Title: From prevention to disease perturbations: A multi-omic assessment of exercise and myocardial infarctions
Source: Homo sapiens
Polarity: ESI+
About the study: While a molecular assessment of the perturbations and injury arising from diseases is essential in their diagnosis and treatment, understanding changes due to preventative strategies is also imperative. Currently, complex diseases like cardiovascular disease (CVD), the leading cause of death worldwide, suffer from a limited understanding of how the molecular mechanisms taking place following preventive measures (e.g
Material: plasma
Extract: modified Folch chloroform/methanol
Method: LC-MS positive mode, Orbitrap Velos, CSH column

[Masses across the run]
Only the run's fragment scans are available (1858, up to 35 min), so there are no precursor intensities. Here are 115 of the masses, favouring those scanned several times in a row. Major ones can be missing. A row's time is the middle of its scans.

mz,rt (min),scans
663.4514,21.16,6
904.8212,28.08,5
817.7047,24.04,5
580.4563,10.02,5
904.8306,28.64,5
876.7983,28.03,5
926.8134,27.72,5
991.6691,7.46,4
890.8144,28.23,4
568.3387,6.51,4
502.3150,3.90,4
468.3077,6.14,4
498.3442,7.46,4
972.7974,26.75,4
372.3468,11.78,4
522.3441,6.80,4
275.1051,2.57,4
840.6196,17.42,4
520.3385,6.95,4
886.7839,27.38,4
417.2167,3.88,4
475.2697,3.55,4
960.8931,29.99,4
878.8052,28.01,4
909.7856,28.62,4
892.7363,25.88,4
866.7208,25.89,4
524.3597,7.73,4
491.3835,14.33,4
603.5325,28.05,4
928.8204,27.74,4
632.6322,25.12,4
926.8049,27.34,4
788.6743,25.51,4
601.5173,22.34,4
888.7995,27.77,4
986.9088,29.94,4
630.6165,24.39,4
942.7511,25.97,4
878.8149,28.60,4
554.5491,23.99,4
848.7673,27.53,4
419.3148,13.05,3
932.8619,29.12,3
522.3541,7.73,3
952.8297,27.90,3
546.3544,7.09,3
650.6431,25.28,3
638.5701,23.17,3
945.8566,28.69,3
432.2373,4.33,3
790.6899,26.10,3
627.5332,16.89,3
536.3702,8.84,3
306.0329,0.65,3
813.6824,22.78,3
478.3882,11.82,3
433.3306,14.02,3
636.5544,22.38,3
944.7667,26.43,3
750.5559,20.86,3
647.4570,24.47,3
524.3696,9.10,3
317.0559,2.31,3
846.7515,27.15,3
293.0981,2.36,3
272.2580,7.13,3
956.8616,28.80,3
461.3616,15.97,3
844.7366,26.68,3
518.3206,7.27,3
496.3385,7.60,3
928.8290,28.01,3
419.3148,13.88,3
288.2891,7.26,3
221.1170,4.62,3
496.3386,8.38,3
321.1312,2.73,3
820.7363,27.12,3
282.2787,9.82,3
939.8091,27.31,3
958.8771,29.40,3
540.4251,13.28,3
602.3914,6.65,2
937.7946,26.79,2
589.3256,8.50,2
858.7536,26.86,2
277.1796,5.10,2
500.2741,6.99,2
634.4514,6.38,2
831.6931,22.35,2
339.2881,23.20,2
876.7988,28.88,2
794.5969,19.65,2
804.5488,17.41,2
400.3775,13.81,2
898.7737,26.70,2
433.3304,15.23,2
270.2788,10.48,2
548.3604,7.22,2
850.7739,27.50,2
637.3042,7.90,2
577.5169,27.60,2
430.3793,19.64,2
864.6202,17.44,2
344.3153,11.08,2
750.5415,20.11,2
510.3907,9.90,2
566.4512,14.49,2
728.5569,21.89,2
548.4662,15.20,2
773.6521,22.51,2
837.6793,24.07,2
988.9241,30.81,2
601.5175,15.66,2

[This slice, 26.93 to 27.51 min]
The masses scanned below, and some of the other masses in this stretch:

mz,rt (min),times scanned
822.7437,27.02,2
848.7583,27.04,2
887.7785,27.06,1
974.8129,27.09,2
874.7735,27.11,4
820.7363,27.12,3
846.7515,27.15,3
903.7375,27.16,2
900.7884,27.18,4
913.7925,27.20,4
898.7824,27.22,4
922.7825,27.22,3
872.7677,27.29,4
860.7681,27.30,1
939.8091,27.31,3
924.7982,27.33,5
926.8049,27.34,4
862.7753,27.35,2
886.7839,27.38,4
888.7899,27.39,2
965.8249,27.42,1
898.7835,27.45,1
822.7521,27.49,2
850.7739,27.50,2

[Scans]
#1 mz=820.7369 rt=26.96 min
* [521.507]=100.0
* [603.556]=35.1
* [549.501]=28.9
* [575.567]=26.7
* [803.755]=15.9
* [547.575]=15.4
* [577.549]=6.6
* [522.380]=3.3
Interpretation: Best ion formula, uncertain: C51H98NO6+. Some main peaks are unassigned, so the spectrum may be mixed.

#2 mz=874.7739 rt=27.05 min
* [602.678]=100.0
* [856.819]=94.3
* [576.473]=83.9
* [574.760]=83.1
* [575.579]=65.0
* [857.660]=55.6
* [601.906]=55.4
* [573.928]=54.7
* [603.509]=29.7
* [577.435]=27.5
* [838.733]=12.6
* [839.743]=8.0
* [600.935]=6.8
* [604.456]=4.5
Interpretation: Best ion formula, uncertain: C55H102NO6+. What was isolated is the M+2 isotope of that ion.

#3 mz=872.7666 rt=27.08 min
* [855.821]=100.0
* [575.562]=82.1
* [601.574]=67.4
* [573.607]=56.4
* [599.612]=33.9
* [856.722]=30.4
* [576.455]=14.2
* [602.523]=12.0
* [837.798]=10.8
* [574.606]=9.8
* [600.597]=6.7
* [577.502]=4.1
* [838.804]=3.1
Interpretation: Composition C55H102NO6+; not identified further. This scan alone may not settle the call.

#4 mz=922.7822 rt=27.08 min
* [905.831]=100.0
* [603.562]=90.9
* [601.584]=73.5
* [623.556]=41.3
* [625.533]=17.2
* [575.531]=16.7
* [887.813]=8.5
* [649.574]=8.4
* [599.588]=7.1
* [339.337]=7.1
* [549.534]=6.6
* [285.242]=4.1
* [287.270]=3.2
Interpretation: Best ion formula, uncertain: C59H104NO6+.

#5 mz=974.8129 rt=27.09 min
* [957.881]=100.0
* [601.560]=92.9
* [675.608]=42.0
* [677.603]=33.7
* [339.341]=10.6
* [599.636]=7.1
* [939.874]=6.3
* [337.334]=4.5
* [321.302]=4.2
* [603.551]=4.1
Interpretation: Best ion formula, uncertain: C63H108NO6+.

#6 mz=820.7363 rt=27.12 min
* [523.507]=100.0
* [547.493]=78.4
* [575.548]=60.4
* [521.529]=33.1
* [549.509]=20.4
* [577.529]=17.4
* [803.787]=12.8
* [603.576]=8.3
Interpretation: Best ion formula, uncertain: C51H98NO6+.
Peak formulas, by exact mass:
- 521.529: C35H69O2+
- 523.507: C34H67O3+
- 547.493: C32H67O6+

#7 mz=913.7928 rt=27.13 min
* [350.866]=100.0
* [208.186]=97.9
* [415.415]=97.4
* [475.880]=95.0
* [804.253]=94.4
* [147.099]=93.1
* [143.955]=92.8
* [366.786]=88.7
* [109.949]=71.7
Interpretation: Best ion formula, uncertain: C57H105N2O6+. This ion alone may not settle the call.

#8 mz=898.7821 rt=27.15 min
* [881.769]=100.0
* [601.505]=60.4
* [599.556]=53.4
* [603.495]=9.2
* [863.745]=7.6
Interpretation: Best ion formula, uncertain: C57H104NO6+.

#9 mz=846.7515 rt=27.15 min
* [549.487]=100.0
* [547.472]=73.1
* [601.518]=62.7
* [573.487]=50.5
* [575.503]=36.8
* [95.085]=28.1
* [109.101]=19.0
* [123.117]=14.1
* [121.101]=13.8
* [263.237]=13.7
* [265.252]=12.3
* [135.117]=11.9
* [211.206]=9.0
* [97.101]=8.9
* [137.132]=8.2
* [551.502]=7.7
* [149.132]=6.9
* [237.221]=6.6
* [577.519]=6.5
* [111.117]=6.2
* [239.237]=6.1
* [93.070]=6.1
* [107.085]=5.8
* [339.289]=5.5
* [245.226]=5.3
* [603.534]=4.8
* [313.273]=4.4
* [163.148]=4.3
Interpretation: triacylglycerol; TG 50:3; C53H96O6; [M+NH4]+.
Peak formulas, by exact mass:
- 93.070: C7H9+
- 95.085: C7H11+
- 97.101: C7H13+
- 107.085: C8H11+
- 109.101: C8H13+
- 111.117: C8H15+
- 121.101: C9H13+
- 123.117: C9H15+
- 135.117: C10H15+
- 137.132: C10H17+
- 149.132: C11H17+
- 163.148: C12H19+
- 211.206: C14H27O+
- 237.221: C16H29O+
- 239.237: C16H31O+
- 245.226: C18H29+
- 263.237: C18H31O+
- 265.252: C18H33O+
- 313.273: C19H37O3+
- 339.289: C21H39O3+
- 547.472: C35H63O4+
- 549.487: C35H65O4+
- 551.502: C35H67O4+
- 573.487: C37H65O4+
- 575.503: C37H67O4+
- 577.519: C37H69O4+
- 601.518: C39H69O4+
- 603.534: C39H71O4+

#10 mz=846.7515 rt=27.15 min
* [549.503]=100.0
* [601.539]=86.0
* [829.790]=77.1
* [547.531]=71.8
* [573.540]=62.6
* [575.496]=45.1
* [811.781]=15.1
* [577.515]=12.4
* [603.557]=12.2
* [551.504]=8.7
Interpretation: Composition C53H100NO6+; not identified further.

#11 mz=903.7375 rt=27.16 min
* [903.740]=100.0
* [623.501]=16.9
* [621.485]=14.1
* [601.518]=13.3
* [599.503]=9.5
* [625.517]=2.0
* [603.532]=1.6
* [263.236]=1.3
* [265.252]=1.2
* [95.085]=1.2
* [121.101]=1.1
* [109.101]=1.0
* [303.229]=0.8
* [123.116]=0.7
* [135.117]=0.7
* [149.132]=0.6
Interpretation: Likely formula C57H100O6 ([M+Na]+, ion C57H100NaO6+). Class: Glycerolipids.
Peak formulas, by exact mass:
- 95.085: C7H11+
- 109.101: C8H13+
- 121.101: C9H13+
- 123.116: C9H15+
- 135.117: C10H15+
- 263.236: C18H31O+
- 265.252: C18H33O+
- 303.229: C18H32NaO2+
- 903.740: C57H100NaO6+ (precursor)

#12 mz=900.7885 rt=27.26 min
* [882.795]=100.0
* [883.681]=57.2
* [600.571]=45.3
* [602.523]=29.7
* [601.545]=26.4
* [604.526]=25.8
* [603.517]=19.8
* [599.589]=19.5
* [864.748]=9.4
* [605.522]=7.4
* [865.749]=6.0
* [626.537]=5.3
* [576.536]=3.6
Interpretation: Best ion formula, uncertain: C57H104NO6+. What was isolated is the M+2 isotope of that ion.

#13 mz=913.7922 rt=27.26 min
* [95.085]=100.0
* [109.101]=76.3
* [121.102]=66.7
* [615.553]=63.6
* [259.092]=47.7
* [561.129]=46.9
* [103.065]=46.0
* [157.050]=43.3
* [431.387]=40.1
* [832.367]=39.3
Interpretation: Best ion formula, uncertain: C57H105N2O6+. This ion alone may not settle the call.
Peak formulas, by exact mass:
- 95.085: C7H11+
- 109.101: C8H13+
- 121.102: C9H13+
- 157.050: C7H9O4+
- 259.092: C10H15N2O6+
- 431.387: C29H51O2+
- 615.553: C37H75O6+

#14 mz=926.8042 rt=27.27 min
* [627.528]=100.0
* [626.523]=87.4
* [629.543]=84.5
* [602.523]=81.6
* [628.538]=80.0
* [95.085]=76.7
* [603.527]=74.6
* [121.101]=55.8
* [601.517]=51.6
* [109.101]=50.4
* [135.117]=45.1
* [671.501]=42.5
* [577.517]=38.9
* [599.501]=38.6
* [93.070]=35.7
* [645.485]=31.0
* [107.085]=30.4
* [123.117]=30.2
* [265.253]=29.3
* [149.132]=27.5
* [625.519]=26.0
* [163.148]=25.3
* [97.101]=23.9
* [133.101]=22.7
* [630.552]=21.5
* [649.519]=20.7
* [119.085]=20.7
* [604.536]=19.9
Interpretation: Composition C59H106NO6+; not identified further. What was isolated is the M+2 isotope of that ion.

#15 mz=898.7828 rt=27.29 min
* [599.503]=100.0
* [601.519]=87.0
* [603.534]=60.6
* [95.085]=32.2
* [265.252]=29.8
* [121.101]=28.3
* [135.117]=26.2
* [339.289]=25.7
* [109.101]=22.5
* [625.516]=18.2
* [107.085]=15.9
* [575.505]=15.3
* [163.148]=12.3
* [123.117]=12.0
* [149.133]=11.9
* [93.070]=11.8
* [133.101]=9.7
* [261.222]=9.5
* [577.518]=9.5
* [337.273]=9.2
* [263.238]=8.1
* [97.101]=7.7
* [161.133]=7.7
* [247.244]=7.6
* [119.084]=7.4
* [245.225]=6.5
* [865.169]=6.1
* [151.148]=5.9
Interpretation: Elutes with scan 11, and the two masses fit one molecule, C57H100O6, as [M+Na]+ there and [M+NH4]+ here. Level 3: TG 54:5 | C57H100O6 | [M+NH4]+. Sum composition; the individual chains are not resolved.
Peak formulas, by exact mass:
- 93.070: C7H9+
- 95.085: C7H11+
- 97.101: C7H13+
- 107.085: C8H11+
- 109.101: C8H13+
- 121.101: C9H13+
- 123.117: C9H15+
- 133.101: C10H13+
- 135.117: C10H15+
- 149.133: C11H17+
- 151.148: C11H19+
- 161.133: C12H17+
- 163.148: C12H19+
- 245.225: C18H29+
- 261.222: C18H29O+
- 265.252: C18H33O+
- 337.273: C21H37O3+
- 339.289: C21H39O3+
- 575.505: C37H67O4+
- 577.518: C37H69O4+
- 599.503: C39H67O4+
- 601.519: C39H69O4+
- 603.534: C39H71O4+
- 625.516: C41H69O4+

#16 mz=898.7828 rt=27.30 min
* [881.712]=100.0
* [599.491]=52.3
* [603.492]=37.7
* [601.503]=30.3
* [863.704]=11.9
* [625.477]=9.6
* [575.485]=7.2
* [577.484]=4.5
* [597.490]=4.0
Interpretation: Comes out with scan 11, and the two masses fit one molecule, C57H100O6, as [M+Na]+ there and [M+NH4]+ here. That would make the ion C57H104NO6+.

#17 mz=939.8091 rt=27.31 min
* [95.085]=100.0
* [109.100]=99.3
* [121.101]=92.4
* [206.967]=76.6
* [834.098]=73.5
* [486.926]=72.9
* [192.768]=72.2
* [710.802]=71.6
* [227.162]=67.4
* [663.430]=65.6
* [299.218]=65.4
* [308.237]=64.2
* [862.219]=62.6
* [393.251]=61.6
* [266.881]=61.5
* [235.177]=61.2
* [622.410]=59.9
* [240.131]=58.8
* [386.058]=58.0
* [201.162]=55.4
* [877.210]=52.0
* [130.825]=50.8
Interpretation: Best ion formula, uncertain: C59H107N2O6+. This ion alone may not settle the call.

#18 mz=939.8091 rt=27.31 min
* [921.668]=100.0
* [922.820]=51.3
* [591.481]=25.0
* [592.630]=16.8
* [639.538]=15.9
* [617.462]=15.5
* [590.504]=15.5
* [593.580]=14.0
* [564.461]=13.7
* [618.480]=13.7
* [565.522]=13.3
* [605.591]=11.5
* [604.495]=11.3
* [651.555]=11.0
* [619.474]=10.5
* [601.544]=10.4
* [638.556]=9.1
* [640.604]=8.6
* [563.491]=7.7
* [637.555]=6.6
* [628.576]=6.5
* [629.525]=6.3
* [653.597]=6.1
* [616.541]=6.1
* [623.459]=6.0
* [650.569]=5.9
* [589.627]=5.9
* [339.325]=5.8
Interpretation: Best ion formula, uncertain: C59H107N2O6+. This ion alone may not settle the call.

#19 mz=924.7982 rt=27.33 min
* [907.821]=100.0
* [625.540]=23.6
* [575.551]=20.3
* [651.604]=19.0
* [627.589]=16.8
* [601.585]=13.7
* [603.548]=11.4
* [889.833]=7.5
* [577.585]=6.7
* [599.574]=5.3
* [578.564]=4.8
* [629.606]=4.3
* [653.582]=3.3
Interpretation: Best ion formula, uncertain: C59H106NO6+.

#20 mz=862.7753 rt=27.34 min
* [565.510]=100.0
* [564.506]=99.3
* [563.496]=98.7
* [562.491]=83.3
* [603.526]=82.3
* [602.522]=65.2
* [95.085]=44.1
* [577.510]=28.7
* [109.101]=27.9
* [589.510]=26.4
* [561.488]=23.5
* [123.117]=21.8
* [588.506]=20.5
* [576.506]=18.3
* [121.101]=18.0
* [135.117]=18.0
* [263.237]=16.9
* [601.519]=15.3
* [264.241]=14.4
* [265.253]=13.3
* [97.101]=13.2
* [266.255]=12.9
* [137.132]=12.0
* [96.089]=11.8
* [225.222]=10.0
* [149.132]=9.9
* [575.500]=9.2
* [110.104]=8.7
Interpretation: Best ion formula, uncertain: C54H102NO6+. What was isolated is the M+2 isotope of that ion.

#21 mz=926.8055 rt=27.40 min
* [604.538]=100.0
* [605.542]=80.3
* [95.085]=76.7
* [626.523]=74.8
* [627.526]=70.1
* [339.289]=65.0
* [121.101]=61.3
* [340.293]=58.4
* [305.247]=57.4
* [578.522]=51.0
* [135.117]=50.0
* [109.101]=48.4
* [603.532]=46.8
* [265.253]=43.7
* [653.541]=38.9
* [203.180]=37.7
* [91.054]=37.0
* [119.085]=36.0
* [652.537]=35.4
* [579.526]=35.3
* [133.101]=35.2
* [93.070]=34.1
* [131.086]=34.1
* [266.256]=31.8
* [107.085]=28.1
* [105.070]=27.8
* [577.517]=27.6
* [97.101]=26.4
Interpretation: Composition C59H106NO6+; not identified further. Class: Glycerolipids. What was isolated is the M+2 isotope of that ion.

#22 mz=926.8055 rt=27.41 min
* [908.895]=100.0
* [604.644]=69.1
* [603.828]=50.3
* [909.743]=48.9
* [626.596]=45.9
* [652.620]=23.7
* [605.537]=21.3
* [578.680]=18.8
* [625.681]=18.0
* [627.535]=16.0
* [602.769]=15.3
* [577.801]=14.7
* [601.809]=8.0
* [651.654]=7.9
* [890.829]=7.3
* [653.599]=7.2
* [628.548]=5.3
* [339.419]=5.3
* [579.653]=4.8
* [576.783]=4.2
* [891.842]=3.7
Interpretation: Composition C59H106NO6+; not identified further. What was isolated is the M+2 isotope of that ion.

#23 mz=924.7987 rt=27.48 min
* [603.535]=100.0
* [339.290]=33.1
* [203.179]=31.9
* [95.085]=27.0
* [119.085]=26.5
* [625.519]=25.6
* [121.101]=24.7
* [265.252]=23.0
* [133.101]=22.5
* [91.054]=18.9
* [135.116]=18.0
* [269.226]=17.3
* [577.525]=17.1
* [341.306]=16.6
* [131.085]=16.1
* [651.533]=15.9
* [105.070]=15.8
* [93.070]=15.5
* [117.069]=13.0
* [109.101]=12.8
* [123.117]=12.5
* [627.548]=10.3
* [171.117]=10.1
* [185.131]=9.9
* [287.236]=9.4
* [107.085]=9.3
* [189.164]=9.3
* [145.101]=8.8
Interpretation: [M+NH4]+ of TG 56:6, C59H102O6 (rule-based lipid annotation).
Peak formulas, by exact mass:
- 91.054: C7H7+
- 93.070: C7H9+
- 95.085: C7H11+
- 105.070: C8H9+
- 107.085: C8H11+
- 109.101: C8H13+
- 117.069: C9H9+
- 119.085: C9H11+
- 121.101: C9H13+
- 123.117: C9H15+
- 131.085: C10H11+
- 133.101: C10H13+
- 135.116: C10H15+
- 145.101: C11H13+
- 171.117: C13H15+
- 189.164: C14H21+
- 203.179: C15H23+
- 265.252: C18H33O+
- 269.226: C20H29+
- 287.236: C20H31O+
- 339.290: C21H39O3+
- 341.306: C21H41O3+
- 603.535: C39H71O4+
- 625.519: C41H69O4+
- 651.533: C43H71O4+

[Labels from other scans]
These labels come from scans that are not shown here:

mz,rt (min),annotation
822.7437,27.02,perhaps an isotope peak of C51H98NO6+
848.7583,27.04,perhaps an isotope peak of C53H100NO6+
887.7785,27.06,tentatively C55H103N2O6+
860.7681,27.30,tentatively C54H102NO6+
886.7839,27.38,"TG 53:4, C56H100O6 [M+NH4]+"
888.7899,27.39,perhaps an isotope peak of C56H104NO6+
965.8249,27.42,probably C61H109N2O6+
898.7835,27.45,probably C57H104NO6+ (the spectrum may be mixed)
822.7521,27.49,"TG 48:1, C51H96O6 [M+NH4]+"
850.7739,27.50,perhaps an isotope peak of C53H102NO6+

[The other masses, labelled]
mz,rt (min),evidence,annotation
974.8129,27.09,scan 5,tentatively C63H108NO6+
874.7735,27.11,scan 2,perhaps an isotope peak of C55H102NO6+
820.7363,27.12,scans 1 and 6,tentatively C51H98NO6+ (the spectrum may be mixed)
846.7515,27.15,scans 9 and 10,"TG 50:3, C53H96O6 [M+NH4]+"
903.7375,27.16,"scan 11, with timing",probably [M+Na]+ of the molecule that gives 898.7824 (TG 54:5)
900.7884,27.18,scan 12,perhaps an isotope peak of C57H104NO6+
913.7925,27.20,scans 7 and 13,tentatively C57H105N2O6+
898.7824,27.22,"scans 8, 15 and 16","TG 54:5, C57H100O6 [M+NH4]+"
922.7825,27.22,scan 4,tentatively C59H104NO6+
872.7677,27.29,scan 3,probably C55H102NO6+
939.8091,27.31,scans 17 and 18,tentatively C59H107N2O6+
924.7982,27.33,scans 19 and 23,"TG 56:6, C59H102O6 [M+NH4]+"
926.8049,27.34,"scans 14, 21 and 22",perhaps an isotope peak of C59H106NO6+
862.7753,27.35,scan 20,perhaps an isotope peak of C54H102NO6+

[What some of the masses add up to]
- At 27.22 min, 2 masses probably come from one molecule, TG 54:5 (C57H100O6): 898.7824 [M+NH4]+ and 903.7375 [M+Na]+.